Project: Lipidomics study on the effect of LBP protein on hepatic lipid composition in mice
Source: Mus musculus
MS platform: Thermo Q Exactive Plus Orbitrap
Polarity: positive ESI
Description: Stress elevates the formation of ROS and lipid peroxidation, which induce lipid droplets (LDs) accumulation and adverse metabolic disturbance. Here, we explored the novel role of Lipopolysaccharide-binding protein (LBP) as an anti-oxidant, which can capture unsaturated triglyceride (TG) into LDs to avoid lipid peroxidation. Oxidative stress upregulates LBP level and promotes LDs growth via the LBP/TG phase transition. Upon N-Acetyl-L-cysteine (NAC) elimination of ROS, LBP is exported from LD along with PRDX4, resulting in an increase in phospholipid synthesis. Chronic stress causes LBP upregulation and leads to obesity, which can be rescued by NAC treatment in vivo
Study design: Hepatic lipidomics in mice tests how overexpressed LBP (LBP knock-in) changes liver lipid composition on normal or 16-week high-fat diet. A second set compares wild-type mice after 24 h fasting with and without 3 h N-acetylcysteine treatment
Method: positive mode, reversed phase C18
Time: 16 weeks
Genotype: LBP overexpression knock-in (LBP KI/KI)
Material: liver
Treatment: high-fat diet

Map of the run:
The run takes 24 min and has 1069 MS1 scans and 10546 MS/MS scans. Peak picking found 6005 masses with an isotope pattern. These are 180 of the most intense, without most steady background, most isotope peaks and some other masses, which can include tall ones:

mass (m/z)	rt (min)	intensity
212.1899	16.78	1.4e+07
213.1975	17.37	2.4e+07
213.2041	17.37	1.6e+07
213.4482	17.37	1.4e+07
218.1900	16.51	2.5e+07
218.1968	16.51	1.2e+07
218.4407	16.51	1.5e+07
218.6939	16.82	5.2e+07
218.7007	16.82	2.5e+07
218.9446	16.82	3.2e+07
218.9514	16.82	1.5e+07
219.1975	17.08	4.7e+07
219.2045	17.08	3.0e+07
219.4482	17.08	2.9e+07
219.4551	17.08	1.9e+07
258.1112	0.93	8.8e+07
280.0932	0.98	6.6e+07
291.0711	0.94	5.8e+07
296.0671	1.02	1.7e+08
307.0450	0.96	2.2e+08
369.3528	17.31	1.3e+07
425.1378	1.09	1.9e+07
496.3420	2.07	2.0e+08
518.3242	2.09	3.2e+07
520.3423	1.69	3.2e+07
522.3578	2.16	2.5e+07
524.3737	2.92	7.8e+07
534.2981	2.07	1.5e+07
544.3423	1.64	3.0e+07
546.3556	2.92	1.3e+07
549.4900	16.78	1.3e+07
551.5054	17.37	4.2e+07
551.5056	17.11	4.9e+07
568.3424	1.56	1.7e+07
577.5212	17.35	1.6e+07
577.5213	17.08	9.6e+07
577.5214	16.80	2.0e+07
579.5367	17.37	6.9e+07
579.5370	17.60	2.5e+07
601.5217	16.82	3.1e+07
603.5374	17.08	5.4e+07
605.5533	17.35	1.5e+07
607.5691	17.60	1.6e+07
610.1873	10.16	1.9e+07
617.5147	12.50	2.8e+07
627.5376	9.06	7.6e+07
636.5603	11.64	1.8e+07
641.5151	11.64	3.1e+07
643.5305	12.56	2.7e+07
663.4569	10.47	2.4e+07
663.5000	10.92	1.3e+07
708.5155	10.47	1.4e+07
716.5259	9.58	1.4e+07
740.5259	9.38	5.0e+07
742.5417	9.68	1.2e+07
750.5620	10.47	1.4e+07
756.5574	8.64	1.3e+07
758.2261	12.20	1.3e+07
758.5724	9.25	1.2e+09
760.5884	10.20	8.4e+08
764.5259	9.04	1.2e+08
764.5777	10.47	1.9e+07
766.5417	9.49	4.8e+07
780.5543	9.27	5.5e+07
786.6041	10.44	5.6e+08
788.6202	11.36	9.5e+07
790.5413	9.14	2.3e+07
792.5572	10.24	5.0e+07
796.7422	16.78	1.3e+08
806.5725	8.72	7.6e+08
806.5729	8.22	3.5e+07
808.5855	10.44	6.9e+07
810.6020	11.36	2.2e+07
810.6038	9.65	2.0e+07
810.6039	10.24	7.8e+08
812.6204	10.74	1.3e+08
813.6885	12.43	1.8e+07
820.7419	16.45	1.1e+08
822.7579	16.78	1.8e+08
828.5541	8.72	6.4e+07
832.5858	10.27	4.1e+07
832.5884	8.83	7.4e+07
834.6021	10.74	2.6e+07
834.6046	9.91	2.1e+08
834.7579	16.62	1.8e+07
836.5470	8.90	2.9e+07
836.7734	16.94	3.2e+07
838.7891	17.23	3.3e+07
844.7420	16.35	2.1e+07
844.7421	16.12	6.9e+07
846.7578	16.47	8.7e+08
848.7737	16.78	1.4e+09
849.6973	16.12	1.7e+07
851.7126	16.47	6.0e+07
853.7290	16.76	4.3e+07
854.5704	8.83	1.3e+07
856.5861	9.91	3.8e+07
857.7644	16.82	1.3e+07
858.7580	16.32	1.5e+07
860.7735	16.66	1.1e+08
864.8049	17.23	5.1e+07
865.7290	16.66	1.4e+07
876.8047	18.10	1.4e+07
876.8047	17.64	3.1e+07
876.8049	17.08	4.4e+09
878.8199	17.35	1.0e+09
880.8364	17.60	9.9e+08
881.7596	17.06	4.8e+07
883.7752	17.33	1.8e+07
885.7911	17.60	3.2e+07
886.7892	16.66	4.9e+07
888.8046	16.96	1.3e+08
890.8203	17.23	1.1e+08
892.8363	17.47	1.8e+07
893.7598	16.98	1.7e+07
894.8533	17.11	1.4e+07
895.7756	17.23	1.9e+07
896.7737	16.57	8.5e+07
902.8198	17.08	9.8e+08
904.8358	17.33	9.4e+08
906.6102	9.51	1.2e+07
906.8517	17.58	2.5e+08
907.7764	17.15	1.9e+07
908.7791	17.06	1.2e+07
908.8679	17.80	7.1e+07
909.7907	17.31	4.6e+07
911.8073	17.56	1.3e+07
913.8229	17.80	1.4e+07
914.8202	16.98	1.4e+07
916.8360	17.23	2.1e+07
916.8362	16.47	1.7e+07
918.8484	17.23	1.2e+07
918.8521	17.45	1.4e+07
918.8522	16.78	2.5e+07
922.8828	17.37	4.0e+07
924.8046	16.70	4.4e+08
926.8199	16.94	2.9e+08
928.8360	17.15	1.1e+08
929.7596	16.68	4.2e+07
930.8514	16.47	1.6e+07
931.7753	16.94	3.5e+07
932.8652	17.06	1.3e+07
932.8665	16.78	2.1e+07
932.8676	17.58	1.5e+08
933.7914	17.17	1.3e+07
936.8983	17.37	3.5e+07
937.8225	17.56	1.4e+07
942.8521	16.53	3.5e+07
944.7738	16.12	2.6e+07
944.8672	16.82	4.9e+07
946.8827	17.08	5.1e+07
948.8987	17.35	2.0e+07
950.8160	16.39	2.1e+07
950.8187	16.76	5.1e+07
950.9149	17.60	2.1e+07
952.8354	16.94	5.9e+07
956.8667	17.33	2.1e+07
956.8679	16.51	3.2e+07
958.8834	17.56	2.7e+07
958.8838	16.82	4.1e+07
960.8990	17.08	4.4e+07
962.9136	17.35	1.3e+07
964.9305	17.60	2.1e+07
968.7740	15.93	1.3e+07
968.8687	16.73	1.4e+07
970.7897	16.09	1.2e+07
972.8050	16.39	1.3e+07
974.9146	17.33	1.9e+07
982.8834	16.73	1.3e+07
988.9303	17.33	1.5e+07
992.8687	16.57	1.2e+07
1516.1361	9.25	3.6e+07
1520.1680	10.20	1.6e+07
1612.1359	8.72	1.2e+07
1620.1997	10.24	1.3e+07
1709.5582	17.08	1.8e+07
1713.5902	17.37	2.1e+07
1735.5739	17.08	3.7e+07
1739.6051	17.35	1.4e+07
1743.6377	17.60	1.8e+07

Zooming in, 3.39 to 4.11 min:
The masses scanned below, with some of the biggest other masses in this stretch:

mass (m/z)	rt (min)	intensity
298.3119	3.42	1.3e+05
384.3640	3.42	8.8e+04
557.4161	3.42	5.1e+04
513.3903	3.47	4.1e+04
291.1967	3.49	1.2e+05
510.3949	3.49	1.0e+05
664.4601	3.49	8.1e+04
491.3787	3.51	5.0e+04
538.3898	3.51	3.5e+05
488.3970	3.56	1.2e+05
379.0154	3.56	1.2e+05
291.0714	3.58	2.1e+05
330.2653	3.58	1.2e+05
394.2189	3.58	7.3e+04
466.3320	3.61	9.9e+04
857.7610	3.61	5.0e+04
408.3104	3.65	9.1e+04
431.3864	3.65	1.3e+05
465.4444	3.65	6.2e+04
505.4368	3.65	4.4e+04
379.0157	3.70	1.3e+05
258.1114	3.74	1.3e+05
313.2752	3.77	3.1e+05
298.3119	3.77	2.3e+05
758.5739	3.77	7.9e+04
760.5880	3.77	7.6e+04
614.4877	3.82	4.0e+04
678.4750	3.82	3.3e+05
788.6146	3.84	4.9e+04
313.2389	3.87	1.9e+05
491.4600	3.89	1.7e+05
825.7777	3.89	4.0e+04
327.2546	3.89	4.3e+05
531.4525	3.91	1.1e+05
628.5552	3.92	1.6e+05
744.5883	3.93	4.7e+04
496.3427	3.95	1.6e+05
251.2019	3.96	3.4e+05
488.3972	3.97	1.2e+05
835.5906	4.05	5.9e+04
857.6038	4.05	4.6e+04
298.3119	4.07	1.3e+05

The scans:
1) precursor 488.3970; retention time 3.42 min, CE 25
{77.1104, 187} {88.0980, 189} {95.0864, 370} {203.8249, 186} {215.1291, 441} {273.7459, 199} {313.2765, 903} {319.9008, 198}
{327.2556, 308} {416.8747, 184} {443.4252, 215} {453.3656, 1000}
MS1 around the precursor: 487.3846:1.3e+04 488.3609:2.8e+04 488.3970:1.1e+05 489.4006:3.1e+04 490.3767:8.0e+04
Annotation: Ion formula C27H54NO6+; adduct and structure open. This scan alone may not settle the call.

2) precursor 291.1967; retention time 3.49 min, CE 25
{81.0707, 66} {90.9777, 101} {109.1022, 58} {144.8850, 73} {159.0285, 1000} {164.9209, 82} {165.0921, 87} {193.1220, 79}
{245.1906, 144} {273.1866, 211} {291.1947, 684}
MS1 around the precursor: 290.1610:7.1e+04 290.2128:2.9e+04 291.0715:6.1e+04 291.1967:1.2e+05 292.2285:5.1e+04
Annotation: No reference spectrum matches. No formula scored well. Neutral losses: H2O to 273.1866. Fragments with one fitting formula: 109.1022 C8H13+, 81.0707 C6H9+.

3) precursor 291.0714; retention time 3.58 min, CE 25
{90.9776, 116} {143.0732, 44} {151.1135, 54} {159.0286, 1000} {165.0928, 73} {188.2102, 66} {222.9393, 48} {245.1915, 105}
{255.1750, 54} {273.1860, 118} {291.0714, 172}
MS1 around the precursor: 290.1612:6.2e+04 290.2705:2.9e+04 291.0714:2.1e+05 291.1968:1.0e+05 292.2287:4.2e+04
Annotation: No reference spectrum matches. No formula scored well. Neutral losses: C5H8O4 to 159.0286. Fragments with one fitting formula: 165.0928 C10H13O2+.

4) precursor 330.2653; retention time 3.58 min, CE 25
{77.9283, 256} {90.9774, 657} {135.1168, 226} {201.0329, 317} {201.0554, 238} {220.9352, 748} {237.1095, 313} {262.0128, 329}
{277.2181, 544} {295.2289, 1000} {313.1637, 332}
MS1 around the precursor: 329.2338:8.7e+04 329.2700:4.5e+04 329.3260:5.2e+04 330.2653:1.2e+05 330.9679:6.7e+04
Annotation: Ion formula C18H36NO4+; adduct and structure open. The spectrum may be mixed.

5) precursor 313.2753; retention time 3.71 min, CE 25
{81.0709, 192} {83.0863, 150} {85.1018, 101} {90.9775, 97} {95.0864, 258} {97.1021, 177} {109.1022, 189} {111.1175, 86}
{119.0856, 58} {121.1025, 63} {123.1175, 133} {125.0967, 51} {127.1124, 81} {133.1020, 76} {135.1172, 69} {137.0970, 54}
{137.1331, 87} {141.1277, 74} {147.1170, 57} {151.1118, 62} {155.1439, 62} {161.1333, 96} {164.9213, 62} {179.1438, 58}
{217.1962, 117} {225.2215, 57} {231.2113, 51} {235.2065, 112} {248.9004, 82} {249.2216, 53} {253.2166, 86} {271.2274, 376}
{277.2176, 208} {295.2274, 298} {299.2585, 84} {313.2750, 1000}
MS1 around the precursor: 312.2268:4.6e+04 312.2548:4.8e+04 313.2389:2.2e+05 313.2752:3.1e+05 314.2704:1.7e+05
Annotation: Ion formula C19H37O3+; adduct and structure open. May be an in-source fragment. Confidence 0.99. The spectrum may be mixed.
Peak assignments: 313.2750 precursor; 217.1962 C16H25+; 161.1333 C12H17+; 155.1439 C10H19O+; 141.1277 C9H17O+; 137.1331 C10H17+; 137.0970 C9H13O+; 135.1172 C10H15+; 133.1020 C10H13+; 127.1124 C8H15O+; 125.0967 C8H13O+; 123.1175 C9H15+; 121.1025 C9H13+; 119.0856 C9H11+; 111.1175 C8H15+; 109.1022 C8H13+; 97.1021 C7H13+; 95.0864 C7H11+; 85.1018 C6H13+; 83.0863 C6H11+; 81.0709 C6H9+

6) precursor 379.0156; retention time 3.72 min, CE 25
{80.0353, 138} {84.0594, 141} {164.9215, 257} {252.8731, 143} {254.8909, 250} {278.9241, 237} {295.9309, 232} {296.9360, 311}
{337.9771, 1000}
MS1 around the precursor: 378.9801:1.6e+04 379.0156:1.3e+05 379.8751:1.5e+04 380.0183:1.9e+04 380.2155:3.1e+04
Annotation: Reads as inorganic or metal-containing ion. Confidence 0.80.

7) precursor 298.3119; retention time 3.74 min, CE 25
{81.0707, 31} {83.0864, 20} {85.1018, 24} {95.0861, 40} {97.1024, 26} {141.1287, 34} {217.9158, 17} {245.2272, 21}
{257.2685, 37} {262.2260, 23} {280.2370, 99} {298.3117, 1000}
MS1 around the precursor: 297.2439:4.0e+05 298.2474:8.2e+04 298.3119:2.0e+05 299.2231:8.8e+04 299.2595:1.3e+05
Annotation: Ion formula C19H40NO+; adduct and structure open. This scan alone may not settle the call.

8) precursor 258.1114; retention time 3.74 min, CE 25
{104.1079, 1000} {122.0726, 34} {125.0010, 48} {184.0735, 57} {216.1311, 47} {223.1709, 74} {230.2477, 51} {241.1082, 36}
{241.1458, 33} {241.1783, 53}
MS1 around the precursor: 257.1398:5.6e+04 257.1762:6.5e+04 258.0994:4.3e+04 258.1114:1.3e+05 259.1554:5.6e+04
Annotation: Ion formula C8H21NO6P+; adduct and structure open. Confidence 0.98. Class: Glycerophospholipids. This scan alone may not settle the call. The spectrum may be mixed.
Peak assignments: 125.0010 C2H6O4P+; 104.1079 C5H14NO+

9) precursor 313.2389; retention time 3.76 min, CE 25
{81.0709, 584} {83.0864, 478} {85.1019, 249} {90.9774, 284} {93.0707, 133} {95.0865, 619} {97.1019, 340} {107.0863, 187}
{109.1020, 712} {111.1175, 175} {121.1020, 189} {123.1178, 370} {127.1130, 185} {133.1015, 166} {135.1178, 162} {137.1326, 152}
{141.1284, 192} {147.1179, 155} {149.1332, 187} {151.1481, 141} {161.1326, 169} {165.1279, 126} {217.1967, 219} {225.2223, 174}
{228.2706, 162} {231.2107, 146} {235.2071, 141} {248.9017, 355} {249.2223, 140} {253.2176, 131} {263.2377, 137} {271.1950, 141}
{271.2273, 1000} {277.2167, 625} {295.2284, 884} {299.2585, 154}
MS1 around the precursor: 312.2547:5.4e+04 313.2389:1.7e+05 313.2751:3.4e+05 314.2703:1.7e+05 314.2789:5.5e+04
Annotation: Ion formula C18H33O4+; adduct and structure open. Confidence 0.98. The spectrum may be mixed.
Peak assignments: 295.2284 C18H31O3+ (H2O lost); 253.2176 C16H29O2+ (C2H4O2 lost); 235.2071 C16H27O+ (C2H6O3 lost); 225.2223 C15H29O+ (C3H4O3 lost); 217.1967 C16H25+; 165.1279 C11H17O+; 149.1332 C11H17+; 147.1179 C11H15+; 141.1284 C9H17O+; 135.1178 C10H15+; 133.1015 C10H13+; 127.1130 C8H15O+; 123.1178 C9H15+; 121.1020 C9H13+; 111.1175 C8H15+; 109.1020 C8H13+; 107.0863 C8H11+; 97.1019 C7H13+; 95.0865 C7H11+; 93.0707 C7H9+; 85.1019 C6H13+; 83.0864 C6H11+; 81.0709 C6H9+

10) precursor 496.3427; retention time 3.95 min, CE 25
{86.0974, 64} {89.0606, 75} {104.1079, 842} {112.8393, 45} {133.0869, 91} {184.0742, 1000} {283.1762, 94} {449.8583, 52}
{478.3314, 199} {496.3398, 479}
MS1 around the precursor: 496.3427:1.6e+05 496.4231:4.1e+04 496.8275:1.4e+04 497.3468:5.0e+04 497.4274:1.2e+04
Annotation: Fragments are those of a lysophosphatidylcholine. Mass fits LPC 16:0, C24H50NO7P, as [M+H]+.
Peak assignments: 496.3398 precursor; 478.3314 C24H49NO6P+ (H2O lost); 184.0742 C5H15NO4P+; 104.1079 C5H14NO+; 86.0974 C5H12N+

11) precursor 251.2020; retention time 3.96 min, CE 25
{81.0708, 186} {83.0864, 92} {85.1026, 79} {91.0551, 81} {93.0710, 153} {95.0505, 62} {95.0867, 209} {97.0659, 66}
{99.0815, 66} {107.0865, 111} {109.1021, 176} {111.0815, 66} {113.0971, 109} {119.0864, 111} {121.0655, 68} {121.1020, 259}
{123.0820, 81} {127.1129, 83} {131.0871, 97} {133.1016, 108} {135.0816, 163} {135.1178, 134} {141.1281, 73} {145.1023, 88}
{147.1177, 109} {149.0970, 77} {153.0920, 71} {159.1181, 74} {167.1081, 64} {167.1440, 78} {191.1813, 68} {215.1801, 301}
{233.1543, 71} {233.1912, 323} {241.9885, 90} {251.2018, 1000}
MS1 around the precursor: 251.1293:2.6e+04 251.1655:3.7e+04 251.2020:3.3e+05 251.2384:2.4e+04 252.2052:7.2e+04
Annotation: Ion formula C16H27O2+; adduct and structure open. Confidence 1.00.
Peak assignments: 251.2018 precursor; 233.1912 C16H25O+ (H2O lost); 191.1813 C14H23+ (C2H4O2 lost); 167.1440 C11H19O+ (C5H8O lost); 167.1081 C10H15O2+ (C6H12 lost); 153.0920 C9H13O2+ (C7H14 lost); 149.0970 C10H13O+; 147.1177 C11H15+; 141.1281 C9H17O+; 135.1178 C10H15+; 135.0816 C9H11O+; 133.1016 C10H13+; 131.0871 C10H11+; 127.1129 C8H15O+; 123.0820 C8H11O+; 121.1020 C9H13+; 121.0655 C8H9O+; 119.0864 C9H11+; 113.0971 C7H13O+; 111.0815 C7H11O+; 109.1021 C8H13+; 107.0865 C8H11+; 99.0815 C6H11O+; 97.0659 C6H9O+; 95.0867 C7H11+; 95.0505 C6H7O+; 93.0710 C7H9+; 91.0551 C7H7+; 85.1026 C6H13+; 83.0864 C6H11+; 81.0708 C6H9+

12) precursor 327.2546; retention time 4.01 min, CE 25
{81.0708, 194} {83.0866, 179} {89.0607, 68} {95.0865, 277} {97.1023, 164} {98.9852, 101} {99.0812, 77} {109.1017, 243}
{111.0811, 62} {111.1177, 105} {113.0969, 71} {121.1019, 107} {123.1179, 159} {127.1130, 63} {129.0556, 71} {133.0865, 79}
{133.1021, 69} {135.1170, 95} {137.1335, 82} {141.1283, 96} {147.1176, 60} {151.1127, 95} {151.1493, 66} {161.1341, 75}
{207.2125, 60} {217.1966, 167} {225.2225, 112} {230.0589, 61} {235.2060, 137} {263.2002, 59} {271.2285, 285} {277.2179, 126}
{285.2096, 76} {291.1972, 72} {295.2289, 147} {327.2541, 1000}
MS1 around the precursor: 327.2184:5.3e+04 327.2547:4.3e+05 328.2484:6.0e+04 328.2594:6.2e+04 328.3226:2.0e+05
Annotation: Ion formula C19H35O4+; adduct and structure open. Confidence 0.97.
Peak assignments: 327.2541 precursor; 295.2289 C18H31O3+ (CH4O lost); 285.2096 C16H29O4+ (C3H6 lost); 277.2179 C18H29O2+; 271.2285 C16H31O3+ (C3H4O lost); 225.2225 C15H29O+; 217.1966 C16H25+; 207.2125 C15H27+; 161.1341 C12H17+; 151.1493 C11H19+; 151.1127 C10H15O+; 147.1176 C11H15+; 141.1283 C9H17O+; 137.1335 C10H17+; 135.1170 C10H15+; 133.1021 C10H13+; 129.0556 C6H9O3+; 127.1130 C8H15O+; 123.1179 C9H15+; 121.1019 C9H13+; 113.0969 C7H13O+; 111.1177 C8H15+; 111.0811 C7H11O+; 109.1017 C8H13+; 99.0812 C6H11O+; 97.1023 C7H13+; 95.0865 C7H11+; 83.0866 C6H11+; 81.0708 C6H9+

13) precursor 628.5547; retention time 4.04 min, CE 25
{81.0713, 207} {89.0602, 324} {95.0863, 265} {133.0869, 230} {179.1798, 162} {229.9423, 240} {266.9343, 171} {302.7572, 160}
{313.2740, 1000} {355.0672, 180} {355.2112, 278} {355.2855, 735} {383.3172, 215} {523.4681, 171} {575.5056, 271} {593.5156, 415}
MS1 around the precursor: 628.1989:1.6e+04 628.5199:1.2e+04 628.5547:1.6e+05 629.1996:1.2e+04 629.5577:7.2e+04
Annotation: Ion formula C37H74NO6+; adduct and structure open. This scan alone may not settle the call.

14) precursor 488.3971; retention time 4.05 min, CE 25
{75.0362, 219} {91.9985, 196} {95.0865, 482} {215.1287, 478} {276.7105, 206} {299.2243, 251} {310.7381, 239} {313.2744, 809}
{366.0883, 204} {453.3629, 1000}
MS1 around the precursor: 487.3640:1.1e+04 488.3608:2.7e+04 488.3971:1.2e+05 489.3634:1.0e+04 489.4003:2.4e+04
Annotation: Best ion formula, uncertain: C27H54NO6+.
Peak assignments: 453.3629 C27H49O5+ (H2O + NH3 lost); 299.2243 C17H31O4+; 215.1287 C11H19O4+; 95.0865 C7H11+

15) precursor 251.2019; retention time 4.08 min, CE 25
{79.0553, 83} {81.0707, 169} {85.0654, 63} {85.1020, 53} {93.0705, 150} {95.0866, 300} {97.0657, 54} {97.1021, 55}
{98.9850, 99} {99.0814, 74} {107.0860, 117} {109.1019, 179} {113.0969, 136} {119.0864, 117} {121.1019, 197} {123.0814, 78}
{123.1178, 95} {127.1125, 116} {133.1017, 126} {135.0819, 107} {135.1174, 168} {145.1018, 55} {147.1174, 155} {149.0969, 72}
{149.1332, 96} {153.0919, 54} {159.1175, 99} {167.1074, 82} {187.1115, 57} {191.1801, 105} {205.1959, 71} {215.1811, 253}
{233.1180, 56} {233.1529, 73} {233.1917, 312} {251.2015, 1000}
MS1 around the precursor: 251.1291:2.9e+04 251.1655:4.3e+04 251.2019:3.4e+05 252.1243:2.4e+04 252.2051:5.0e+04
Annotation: Ion formula C16H27O2+; adduct and structure open. Confidence 1.00.
Peak assignments: 251.2015 precursor; 233.1917 C16H25O+ (H2O lost); 215.1811 C16H23+ (2 H2O lost); 205.1959 C15H25+ (CH2O2 lost); 191.1801 C14H23+ (C2H4O2 lost); 167.1074 C10H15O2+ (C6H12 lost); 153.0919 C9H13O2+ (C7H14 lost); 149.1332 C11H17+; 149.0969 C10H13O+; 147.1174 C11H15+; 135.1174 C10H15+; 135.0819 C9H11O+; 133.1017 C10H13+; 127.1125 C8H15O+; 123.1178 C9H15+; 123.0814 C8H11O+; 121.1019 C9H13+; 119.0864 C9H11+; 113.0969 C7H13O+; 109.1019 C8H13+; 107.0860 C8H11+; 99.0814 C6H11O+; 97.1021 C7H13+; 97.0657 C6H9O+; 95.0866 C7H11+; 93.0705 C7H9+; 85.1020 C6H13+; 85.0654 C5H9O+; 81.0707 C6H9+; 79.0553 C6H7+

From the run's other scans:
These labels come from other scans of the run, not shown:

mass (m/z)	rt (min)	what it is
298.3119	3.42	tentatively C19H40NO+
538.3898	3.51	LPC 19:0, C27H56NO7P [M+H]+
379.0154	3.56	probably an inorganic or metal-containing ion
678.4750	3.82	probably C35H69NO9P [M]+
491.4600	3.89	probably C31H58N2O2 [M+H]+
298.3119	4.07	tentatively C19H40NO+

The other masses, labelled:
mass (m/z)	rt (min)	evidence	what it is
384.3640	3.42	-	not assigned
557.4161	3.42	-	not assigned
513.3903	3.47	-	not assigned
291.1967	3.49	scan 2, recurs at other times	not assigned (perhaps background, or a peak's tail)
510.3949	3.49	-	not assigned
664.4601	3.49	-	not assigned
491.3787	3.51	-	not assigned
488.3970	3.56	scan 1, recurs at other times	probably C27H54NO6+ (perhaps background, or a peak's tail)
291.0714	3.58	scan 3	not assigned
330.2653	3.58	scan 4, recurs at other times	probably C18H36NO4+ (the spectrum may be mixed) (perhaps background, or a peak's tail)
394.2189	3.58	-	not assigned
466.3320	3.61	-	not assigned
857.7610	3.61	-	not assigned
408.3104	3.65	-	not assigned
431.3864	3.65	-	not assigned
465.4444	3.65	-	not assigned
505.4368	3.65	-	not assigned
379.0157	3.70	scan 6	probably an inorganic or metal-containing ion
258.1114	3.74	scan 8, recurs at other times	probably C8H21NO6P+ (the spectrum may be mixed) (perhaps background, or a peak's tail)
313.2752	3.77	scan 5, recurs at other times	C19H37O3+ (the spectrum may be mixed) (perhaps background, or a peak's tail)
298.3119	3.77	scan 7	probably C19H40NO+
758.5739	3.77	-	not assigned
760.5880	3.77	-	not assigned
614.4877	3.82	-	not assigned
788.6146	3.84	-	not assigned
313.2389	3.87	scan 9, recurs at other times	C18H33O4+ (the spectrum may be mixed) (perhaps background, or a peak's tail)
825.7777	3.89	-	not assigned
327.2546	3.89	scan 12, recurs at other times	C19H35O4+ (perhaps background, or a peak's tail)
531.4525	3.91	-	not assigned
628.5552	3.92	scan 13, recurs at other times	probably C37H74NO6+ (perhaps background, or a peak's tail)
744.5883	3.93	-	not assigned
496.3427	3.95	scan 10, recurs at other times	LPC 16:0, C24H50NO7P [M+H]+ (perhaps background, or a peak's tail)
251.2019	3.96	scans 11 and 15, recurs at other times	C16H27O2+ (perhaps background, or a peak's tail)
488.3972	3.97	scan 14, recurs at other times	tentatively C27H54NO6+ (perhaps background, or a peak's tail)
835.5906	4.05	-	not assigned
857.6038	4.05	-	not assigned